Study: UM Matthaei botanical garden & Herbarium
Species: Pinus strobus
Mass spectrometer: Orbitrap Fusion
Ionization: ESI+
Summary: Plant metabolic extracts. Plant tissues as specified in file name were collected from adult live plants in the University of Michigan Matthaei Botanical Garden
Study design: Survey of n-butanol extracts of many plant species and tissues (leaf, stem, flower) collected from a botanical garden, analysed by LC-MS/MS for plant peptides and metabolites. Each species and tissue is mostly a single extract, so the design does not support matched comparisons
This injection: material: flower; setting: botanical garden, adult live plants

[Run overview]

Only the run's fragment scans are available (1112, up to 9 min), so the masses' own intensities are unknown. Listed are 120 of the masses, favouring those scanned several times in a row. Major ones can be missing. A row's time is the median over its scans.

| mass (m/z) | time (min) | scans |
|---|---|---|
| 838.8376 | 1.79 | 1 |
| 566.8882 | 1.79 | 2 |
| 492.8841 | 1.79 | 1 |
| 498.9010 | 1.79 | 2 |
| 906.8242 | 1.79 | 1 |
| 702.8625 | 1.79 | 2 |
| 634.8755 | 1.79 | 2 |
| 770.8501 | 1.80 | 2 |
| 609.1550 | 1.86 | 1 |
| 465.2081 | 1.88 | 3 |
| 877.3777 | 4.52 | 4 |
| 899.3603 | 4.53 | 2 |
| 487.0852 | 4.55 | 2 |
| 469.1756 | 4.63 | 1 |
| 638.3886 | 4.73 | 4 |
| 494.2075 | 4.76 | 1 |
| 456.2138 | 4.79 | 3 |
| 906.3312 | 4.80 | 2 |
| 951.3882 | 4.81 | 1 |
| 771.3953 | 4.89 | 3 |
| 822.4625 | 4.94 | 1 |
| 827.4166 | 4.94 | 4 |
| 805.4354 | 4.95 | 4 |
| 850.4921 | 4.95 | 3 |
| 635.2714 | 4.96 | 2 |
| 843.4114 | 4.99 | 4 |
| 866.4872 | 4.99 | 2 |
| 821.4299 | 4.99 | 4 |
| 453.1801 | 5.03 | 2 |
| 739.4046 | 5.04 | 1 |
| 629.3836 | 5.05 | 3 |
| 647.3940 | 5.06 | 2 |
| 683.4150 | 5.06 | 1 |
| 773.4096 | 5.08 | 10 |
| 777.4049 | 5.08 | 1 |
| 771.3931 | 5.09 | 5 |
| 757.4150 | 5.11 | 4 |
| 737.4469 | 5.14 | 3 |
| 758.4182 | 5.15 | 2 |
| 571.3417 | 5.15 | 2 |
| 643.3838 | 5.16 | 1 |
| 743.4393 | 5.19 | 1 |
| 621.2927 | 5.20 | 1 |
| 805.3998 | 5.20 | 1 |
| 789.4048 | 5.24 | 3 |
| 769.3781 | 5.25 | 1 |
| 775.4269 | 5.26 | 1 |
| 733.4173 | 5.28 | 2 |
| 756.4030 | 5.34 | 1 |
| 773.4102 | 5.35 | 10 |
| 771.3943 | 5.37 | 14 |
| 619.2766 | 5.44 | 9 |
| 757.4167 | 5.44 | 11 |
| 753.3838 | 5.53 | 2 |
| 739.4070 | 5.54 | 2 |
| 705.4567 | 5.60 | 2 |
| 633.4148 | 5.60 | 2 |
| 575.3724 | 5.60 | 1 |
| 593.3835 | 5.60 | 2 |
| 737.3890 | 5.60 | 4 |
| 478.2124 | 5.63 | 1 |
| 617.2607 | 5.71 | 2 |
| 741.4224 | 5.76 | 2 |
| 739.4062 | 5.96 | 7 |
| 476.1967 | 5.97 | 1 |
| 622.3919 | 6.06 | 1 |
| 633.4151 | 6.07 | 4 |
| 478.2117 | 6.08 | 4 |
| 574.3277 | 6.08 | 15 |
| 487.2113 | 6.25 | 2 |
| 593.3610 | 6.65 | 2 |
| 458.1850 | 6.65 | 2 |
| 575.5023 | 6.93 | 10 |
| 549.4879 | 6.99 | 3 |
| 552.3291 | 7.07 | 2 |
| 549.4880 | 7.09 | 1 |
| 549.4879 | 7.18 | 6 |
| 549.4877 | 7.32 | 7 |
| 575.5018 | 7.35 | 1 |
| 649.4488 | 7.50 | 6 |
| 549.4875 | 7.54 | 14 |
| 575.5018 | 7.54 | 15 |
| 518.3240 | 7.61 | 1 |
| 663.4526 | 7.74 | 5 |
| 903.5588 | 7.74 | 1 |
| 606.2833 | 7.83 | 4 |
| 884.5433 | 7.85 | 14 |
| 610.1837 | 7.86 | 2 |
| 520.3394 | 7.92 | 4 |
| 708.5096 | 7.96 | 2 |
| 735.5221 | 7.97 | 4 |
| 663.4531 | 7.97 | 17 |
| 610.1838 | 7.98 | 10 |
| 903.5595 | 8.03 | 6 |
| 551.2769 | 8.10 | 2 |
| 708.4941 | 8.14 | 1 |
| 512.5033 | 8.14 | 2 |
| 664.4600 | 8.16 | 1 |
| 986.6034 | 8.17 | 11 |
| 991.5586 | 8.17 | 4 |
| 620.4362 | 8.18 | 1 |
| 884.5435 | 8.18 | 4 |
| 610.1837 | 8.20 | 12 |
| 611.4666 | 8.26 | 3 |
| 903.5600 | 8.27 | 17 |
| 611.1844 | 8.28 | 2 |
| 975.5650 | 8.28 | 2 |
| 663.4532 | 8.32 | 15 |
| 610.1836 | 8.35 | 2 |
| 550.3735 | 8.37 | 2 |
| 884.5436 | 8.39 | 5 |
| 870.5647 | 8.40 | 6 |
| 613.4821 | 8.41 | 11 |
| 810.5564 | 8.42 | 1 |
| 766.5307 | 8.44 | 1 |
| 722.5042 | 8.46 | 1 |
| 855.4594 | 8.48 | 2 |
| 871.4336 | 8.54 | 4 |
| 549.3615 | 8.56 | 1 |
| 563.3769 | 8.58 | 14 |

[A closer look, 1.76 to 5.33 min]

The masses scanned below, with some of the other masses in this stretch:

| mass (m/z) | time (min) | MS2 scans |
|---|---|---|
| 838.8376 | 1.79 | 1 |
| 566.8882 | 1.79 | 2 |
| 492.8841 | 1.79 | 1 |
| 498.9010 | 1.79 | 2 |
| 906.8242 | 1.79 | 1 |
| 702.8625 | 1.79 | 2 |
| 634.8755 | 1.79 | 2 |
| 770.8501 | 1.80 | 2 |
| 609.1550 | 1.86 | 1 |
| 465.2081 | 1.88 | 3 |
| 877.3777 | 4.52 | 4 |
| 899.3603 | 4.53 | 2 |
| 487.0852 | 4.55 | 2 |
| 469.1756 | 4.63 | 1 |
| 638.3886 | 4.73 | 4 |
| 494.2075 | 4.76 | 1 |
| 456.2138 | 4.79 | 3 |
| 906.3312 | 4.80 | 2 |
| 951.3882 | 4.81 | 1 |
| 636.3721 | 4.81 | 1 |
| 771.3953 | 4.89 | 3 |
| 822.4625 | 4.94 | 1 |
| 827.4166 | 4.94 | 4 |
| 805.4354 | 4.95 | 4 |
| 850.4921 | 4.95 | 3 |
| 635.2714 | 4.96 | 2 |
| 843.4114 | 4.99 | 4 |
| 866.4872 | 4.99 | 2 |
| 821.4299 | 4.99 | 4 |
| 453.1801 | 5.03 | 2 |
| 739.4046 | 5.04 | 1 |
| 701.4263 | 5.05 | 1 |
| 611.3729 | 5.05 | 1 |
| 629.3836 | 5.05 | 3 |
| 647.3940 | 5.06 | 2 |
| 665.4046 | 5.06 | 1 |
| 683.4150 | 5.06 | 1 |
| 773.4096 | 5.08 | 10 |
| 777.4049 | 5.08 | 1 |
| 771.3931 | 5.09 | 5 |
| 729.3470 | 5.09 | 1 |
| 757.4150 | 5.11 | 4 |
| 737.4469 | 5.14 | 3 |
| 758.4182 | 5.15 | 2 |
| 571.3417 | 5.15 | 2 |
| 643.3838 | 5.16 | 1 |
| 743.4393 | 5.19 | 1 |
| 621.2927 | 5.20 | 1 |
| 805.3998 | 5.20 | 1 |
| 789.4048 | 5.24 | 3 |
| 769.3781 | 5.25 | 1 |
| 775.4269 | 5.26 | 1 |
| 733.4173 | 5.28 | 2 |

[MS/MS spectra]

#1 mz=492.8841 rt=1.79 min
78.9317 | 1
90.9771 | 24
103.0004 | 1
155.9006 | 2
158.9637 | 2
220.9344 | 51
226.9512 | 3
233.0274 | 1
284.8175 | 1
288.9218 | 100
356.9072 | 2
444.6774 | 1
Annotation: Likely inorganic or metal-containing ion.

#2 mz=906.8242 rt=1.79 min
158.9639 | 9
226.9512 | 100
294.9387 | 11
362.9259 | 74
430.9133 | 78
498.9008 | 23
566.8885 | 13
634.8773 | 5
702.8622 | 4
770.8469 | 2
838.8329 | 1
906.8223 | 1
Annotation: Likely salt cluster ion.

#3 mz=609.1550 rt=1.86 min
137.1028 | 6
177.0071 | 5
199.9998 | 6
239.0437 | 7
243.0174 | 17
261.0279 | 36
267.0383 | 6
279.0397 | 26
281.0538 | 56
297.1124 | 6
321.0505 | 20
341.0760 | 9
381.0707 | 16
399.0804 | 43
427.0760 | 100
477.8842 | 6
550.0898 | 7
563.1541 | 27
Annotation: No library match. Formula candidates: C26H29N2O15+ 0.12.

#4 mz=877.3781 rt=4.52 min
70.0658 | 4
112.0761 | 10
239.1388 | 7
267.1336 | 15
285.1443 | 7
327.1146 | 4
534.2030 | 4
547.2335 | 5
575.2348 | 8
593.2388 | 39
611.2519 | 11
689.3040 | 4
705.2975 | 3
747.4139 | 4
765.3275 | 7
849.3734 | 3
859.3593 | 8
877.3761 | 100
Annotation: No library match. Formula: undetermined. By mass alone: 112.0761 C6H10NO+, 70.0658 C4H8N+.

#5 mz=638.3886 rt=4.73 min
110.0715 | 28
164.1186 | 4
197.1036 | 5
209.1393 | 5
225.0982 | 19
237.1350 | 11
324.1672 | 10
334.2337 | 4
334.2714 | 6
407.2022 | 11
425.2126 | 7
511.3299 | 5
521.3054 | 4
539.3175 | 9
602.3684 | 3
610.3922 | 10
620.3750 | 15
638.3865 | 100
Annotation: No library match. Formula candidates: C29H56N3O12+ 0.13. Mass differences fit CO to 610.3922, 2 H2O to 602.3684.

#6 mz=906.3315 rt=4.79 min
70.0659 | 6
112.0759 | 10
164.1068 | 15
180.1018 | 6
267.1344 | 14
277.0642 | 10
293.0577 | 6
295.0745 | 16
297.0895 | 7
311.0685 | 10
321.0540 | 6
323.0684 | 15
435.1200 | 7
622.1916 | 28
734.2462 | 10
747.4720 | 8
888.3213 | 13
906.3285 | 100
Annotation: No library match. Formula: undetermined. Mass differences fit H2O to 888.3213. By mass alone: 112.0759 C6H10NO+, 70.0659 C4H8N+. Possible markers: 70.0659 (proline immonium).

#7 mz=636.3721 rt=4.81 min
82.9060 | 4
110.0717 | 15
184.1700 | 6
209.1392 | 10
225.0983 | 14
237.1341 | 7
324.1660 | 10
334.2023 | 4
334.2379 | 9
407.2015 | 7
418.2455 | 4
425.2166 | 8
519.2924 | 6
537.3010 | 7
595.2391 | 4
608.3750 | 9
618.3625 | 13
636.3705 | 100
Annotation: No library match. Formula candidates: C29H54N3O12+ 0.12. Mass differences fit H2O to 618.3625.

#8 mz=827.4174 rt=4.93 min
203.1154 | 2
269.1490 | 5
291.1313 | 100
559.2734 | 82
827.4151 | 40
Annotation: Ion formula probably C46H59N4O10+. This ion alone may not settle the call.
Annotated peaks:
  827.4151 precursor
  559.2734 C35H35N4O3+
  291.1313 C10H19N4O6+
  269.1490 C13H21N2O4+

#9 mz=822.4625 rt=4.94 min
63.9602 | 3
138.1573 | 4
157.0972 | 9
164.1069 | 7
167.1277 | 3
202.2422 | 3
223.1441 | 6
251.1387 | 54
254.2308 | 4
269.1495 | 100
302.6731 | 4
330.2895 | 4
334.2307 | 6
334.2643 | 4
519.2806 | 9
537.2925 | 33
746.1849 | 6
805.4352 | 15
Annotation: Ion formula probably C41H69NNaO14+. This ion alone may not settle the call.

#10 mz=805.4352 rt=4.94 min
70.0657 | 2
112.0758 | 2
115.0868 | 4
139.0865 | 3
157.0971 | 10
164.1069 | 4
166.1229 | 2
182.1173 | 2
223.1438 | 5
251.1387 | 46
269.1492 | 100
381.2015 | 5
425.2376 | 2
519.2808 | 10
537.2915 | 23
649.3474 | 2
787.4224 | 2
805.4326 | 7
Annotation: Ion formula probably C41H66NaO14+. This ion alone may not settle the call.

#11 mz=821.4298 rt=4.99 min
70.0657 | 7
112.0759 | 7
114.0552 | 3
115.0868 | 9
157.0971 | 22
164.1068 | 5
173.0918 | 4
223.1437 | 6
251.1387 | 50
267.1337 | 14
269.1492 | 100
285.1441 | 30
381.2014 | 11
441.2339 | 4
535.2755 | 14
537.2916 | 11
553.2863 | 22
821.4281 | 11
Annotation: Ion formula probably C41H66NaO15+. This ion alone may not settle the call.

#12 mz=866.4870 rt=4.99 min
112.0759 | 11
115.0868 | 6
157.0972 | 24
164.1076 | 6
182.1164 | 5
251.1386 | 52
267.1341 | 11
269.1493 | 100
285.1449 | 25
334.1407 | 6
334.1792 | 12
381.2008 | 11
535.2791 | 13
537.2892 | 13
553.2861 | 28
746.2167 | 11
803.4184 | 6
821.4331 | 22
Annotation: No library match. Formula: undetermined. Mass differences fit C2H7N to 821.4331. By mass alone: 164.1076 C10H14NO+, 115.0868 C5H11N2O+, 112.0759 C6H10NO+.

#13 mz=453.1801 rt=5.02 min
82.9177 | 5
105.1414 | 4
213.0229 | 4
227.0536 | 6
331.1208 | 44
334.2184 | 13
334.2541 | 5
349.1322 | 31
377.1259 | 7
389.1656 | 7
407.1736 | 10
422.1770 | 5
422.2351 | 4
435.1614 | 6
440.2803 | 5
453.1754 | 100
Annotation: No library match. Formula: undetermined. Mass differences fit CH2O2 to 407.1736, CH2O2 + H2O to 389.1656.

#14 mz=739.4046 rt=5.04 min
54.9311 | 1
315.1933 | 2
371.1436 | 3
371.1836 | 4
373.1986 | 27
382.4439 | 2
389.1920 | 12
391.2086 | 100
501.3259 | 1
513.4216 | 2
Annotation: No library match. Formula candidates: C35H64O14P+ 0.16.

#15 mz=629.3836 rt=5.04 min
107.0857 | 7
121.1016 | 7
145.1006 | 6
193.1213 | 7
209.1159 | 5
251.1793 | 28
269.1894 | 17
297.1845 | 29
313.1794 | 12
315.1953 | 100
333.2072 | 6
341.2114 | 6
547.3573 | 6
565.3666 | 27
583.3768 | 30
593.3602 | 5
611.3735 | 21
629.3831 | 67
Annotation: Composition C40H53O6+; not identified further.
Annotated peaks:
  629.3831 precursor
  611.3735 C40H51O5+ loss of H2O
  593.3602 C40H49O4+ loss of 2 H2O
  583.3768 C39H51O4+ loss of CH2O2
  565.3666 C39H49O3+ loss of CH2O2 + H2O
  547.3573 C39H47O2+
  341.2114 C22H29O3+
  333.2072 C20H29O4+
  315.1953 C20H27O3+
  313.1794 C20H25O3+
  297.1845 C20H25O2+
  269.1894 C19H25O+
  251.1793 C19H23+
  145.1006 C11H13+
  121.1016 C9H13+
  107.0857 C8H11+

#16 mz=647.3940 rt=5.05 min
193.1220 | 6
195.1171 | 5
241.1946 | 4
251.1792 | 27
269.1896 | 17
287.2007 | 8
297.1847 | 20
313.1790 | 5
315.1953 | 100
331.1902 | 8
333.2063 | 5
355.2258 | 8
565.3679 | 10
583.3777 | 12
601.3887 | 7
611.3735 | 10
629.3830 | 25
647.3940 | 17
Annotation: Ion formula probably C40H55O7+.
Annotated peaks:
  647.3940 precursor
  629.3830 C40H53O6+ loss of H2O
  611.3735 C40H51O5+ loss of 2 H2O
  601.3887 C39H53O5+ loss of CH2O2
  583.3777 C39H51O4+ loss of CH2O2 + H2O
  565.3679 C39H49O3+
  355.2258 C23H31O3+
  333.2063 C20H29O4+
  331.1902 C20H27O4+
  315.1953 C20H27O3+
  313.1790 C20H25O3+
  297.1847 C20H25O2+
  287.2007 C19H27O2+
  269.1896 C19H25O+
  251.1792 C19H23+
  241.1946 C18H25+
  195.1171 C15H15+
  193.1220 C12H17O2+

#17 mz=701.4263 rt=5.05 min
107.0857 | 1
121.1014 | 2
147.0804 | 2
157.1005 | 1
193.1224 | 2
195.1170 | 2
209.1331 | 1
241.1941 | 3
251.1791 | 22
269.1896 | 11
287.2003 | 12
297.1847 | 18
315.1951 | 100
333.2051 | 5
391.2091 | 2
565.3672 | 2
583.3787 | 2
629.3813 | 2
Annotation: Ion formula probably C40H61O10+.
Annotated peaks:
  333.2051 C20H29O4+
  315.1951 C20H27O3+
  297.1847 C20H25O2+
  287.2003 C19H27O2+
  269.1896 C19H25O+
  251.1791 C19H23+

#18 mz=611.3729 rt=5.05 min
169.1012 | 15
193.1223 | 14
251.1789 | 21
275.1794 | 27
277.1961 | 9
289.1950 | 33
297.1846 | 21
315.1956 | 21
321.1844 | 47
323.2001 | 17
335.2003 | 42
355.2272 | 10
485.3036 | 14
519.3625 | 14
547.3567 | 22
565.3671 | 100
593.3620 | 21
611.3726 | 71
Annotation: Ion formula probably C40H51O5+.
Annotated peaks:
  611.3726 precursor
  593.3620 C40H49O4+ loss of H2O
  565.3671 C39H49O3+ loss of CH2O2
  547.3567 C39H47O2+ loss of CH2O2 + H2O
  519.3625 C38H47O+ loss of C2H4O4
  485.3036 C33H41O3+ loss of C7H10O2
  355.2272 C23H31O3+
  335.2003 C23H27O2+
  323.2001 C22H27O2+
  321.1844 C22H25O2+
  315.1956 C20H27O3+
  297.1846 C20H25O2+
  289.1950 C22H25+
  277.1961 C21H25+
  275.1794 C21H23+
  251.1789 C19H23+
  193.1223 C12H17O2+
  169.1012 C13H13+

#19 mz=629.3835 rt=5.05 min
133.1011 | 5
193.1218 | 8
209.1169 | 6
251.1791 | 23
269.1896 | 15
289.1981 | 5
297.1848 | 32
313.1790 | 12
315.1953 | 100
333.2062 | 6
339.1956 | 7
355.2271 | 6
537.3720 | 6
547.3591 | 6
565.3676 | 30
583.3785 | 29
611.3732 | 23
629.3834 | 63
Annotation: Composition C40H53O6+; not identified further.
Annotated peaks:
  629.3834 precursor
  611.3732 C40H51O5+ loss of H2O
  583.3785 C39H51O4+ loss of CH2O2
  565.3676 C39H49O3+ loss of CH2O2 + H2O
  547.3591 C39H47O2+
  537.3720 C38H49O2+ loss of C2H4O4
  355.2271 C23H31O3+
  339.1956 C22H27O3+
  333.2062 C20H29O4+
  315.1953 C20H27O3+
  313.1790 C20H25O3+
  297.1848 C20H25O2+
  269.1896 C19H25O+
  251.1791 C19H23+
  209.1169 C12H17O3+
  193.1218 C12H17O2+
  133.1011 C10H13+

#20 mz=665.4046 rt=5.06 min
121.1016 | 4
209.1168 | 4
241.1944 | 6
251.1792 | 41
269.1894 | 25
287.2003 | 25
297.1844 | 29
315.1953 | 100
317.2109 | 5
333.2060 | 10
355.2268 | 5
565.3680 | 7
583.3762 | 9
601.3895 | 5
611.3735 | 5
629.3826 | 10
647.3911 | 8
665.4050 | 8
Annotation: Composition C40H57O8+; not identified further. Likely class: Prenol lipids.
Annotated peaks:
  665.4050 precursor
  629.3826 C40H53O6+ loss of 2 H2O
  611.3735 C40H51O5+ loss of 3 H2O
  601.3895 C39H53O5+ loss of CH2O2 + H2O
  583.3762 C39H51O4+
  565.3680 C39H49O3+
  355.2268 C23H31O3+
  333.2060 C20H29O4+
  317.2109 C20H29O3+
  315.1953 C20H27O3+
  297.1844 C20H25O2+
  287.2003 C19H27O2+
  269.1894 C19H25O+
  251.1792 C19H23+
  241.1944 C18H25+
  209.1168 C12H17O3+
  121.1016 C9H13+

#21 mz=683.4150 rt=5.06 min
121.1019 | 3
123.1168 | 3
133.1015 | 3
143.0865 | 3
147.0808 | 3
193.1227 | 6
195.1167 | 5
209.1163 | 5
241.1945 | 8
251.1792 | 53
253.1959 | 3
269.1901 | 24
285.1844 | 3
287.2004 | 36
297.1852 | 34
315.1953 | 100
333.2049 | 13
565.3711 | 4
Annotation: Ion formula probably C40H59O9+.
Annotated peaks:
  333.2049 C20H29O4+
  315.1953 C20H27O3+
  297.1852 C20H25O2+
  287.2004 C19H27O2+
  269.1901 C19H25O+
  251.1792 C19H23+
  241.1945 C18H25+
  195.1167 C15H15+
  193.1227 C12H17O2+

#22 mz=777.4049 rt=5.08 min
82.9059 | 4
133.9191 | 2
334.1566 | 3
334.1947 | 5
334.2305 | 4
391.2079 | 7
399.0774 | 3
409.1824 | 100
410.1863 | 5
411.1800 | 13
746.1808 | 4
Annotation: Ion formula probably C39H62NaO14+. This ion alone may not settle the call.

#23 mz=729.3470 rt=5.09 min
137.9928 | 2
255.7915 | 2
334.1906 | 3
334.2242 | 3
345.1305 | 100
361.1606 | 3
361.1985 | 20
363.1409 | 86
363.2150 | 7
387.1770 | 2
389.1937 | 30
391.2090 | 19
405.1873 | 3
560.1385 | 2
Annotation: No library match. Formula candidates: C37H54NaO13+ 0.08.

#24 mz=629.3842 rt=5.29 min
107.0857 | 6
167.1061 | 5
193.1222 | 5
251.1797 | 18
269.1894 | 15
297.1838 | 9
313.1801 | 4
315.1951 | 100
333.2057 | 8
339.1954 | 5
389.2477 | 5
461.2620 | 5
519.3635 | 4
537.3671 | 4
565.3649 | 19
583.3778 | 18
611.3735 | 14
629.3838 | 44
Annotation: Composition C40H53O6+; not identified further.
Annotated peaks:
  629.3838 precursor
  611.3735 C40H51O5+ loss of H2O
  583.3778 C39H51O4+ loss of CH2O2
  519.3635 C38H47O+ loss of C2H6O5
  389.2477 C27H33O2+
  339.1954 C22H27O3+
  333.2057 C20H29O4+
  315.1951 C20H27O3+
  297.1838 C20H25O2+
  269.1894 C19H25O+
  251.1797 C19H23+
  193.1222 C12H17O2+
  167.1061 C10H15O2+
  107.0857 C8H11+

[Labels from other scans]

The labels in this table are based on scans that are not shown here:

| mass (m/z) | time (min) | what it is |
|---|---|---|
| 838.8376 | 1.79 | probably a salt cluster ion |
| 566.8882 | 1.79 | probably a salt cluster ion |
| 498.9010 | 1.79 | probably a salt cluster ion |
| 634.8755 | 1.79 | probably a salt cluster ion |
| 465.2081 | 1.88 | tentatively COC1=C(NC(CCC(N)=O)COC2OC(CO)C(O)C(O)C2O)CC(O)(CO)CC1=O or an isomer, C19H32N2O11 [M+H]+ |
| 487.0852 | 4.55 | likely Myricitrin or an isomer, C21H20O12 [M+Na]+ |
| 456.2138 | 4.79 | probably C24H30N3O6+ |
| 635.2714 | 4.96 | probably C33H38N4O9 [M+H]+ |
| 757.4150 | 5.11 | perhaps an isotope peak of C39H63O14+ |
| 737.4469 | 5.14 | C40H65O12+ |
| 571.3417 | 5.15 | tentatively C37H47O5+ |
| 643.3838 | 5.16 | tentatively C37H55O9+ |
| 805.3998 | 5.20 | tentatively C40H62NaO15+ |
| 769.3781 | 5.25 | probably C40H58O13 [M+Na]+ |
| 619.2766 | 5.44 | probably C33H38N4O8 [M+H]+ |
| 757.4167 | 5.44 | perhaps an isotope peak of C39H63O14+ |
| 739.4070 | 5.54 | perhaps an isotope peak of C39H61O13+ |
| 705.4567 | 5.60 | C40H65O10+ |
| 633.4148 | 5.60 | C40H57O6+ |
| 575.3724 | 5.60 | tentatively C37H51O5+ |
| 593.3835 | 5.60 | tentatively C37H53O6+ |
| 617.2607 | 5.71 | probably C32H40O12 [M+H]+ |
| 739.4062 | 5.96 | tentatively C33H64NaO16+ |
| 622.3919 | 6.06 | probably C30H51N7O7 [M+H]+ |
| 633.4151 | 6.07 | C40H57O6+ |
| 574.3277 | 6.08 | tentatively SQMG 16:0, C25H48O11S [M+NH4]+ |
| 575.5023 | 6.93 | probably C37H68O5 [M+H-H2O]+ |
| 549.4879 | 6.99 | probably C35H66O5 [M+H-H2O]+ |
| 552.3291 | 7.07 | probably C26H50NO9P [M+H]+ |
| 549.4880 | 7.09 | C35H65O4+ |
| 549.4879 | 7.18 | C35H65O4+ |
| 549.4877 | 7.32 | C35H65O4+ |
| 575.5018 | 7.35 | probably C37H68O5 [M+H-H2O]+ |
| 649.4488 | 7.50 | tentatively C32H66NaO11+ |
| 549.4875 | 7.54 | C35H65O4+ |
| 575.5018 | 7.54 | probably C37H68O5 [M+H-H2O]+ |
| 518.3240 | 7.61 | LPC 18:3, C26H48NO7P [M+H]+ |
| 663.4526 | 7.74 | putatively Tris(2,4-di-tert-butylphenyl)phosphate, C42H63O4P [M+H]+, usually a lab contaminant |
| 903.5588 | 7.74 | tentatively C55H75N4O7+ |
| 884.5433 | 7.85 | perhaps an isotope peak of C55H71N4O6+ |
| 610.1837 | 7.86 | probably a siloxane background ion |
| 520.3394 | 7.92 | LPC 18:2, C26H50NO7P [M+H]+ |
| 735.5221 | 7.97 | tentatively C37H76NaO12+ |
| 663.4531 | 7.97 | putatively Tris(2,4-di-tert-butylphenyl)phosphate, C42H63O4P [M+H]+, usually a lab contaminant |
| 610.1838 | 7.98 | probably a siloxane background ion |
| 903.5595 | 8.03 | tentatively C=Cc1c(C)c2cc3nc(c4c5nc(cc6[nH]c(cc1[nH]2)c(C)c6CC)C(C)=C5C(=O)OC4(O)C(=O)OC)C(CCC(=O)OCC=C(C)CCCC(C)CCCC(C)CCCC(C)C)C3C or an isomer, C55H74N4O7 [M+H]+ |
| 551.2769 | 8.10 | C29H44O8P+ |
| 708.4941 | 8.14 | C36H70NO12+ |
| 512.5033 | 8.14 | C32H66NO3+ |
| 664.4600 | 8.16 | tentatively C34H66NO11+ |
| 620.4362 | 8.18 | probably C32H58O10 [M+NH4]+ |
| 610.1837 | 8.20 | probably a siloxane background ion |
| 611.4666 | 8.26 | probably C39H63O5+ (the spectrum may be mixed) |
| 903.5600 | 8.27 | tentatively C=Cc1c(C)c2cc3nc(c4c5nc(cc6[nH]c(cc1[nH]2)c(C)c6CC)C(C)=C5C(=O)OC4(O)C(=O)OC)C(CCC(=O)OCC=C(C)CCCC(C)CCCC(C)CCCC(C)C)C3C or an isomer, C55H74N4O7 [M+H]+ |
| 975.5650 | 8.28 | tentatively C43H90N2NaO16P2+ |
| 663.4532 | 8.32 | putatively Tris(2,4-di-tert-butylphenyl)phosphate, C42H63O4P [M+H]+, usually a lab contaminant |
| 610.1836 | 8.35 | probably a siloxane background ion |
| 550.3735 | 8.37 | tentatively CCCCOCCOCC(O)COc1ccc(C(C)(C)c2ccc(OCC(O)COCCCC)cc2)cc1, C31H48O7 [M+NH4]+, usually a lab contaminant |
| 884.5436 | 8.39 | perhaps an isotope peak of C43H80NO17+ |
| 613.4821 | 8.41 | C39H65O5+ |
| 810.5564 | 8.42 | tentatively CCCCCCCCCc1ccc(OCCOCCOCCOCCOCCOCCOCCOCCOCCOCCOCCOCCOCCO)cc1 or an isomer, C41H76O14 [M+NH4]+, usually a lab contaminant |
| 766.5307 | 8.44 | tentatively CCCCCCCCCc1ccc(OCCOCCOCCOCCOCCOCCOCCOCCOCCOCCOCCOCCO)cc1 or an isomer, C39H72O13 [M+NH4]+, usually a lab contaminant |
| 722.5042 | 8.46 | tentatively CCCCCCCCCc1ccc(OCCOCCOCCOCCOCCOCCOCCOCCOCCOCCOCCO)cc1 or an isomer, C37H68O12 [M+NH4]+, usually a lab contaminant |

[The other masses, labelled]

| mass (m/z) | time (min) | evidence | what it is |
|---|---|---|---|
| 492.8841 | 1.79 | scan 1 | probably an inorganic or metal-containing ion |
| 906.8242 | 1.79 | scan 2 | probably a salt cluster ion |
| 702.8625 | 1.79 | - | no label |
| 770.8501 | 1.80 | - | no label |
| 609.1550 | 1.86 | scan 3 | no label |
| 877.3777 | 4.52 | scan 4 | no label |
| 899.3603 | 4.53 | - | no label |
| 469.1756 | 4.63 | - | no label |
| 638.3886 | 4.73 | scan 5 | no label |
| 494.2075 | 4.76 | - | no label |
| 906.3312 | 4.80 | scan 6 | no label |
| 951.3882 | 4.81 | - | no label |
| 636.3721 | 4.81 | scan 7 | no label |
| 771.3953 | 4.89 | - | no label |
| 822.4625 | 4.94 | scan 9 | tentatively C41H69NNaO14+ |
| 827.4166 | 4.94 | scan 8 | tentatively C46H59N4O10+ |
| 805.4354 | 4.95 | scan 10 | tentatively C41H66NaO14+ |
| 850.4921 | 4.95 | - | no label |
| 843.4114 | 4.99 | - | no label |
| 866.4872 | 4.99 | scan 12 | no label |
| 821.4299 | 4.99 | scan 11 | tentatively C41H66NaO15+ |
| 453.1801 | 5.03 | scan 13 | no label |
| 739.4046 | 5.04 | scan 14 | no label |
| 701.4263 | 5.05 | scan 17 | tentatively C40H61O10+ |
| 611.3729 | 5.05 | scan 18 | tentatively C40H51O5+ |
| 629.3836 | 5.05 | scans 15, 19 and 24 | C40H53O6+ |
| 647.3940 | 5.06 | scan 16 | tentatively C40H55O7+ |
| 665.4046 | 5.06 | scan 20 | C40H57O8+ |
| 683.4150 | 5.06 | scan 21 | tentatively C40H59O9+ |
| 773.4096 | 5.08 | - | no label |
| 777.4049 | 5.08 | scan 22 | tentatively C39H62NaO14+ |
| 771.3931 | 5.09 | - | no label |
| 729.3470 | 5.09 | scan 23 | no label |
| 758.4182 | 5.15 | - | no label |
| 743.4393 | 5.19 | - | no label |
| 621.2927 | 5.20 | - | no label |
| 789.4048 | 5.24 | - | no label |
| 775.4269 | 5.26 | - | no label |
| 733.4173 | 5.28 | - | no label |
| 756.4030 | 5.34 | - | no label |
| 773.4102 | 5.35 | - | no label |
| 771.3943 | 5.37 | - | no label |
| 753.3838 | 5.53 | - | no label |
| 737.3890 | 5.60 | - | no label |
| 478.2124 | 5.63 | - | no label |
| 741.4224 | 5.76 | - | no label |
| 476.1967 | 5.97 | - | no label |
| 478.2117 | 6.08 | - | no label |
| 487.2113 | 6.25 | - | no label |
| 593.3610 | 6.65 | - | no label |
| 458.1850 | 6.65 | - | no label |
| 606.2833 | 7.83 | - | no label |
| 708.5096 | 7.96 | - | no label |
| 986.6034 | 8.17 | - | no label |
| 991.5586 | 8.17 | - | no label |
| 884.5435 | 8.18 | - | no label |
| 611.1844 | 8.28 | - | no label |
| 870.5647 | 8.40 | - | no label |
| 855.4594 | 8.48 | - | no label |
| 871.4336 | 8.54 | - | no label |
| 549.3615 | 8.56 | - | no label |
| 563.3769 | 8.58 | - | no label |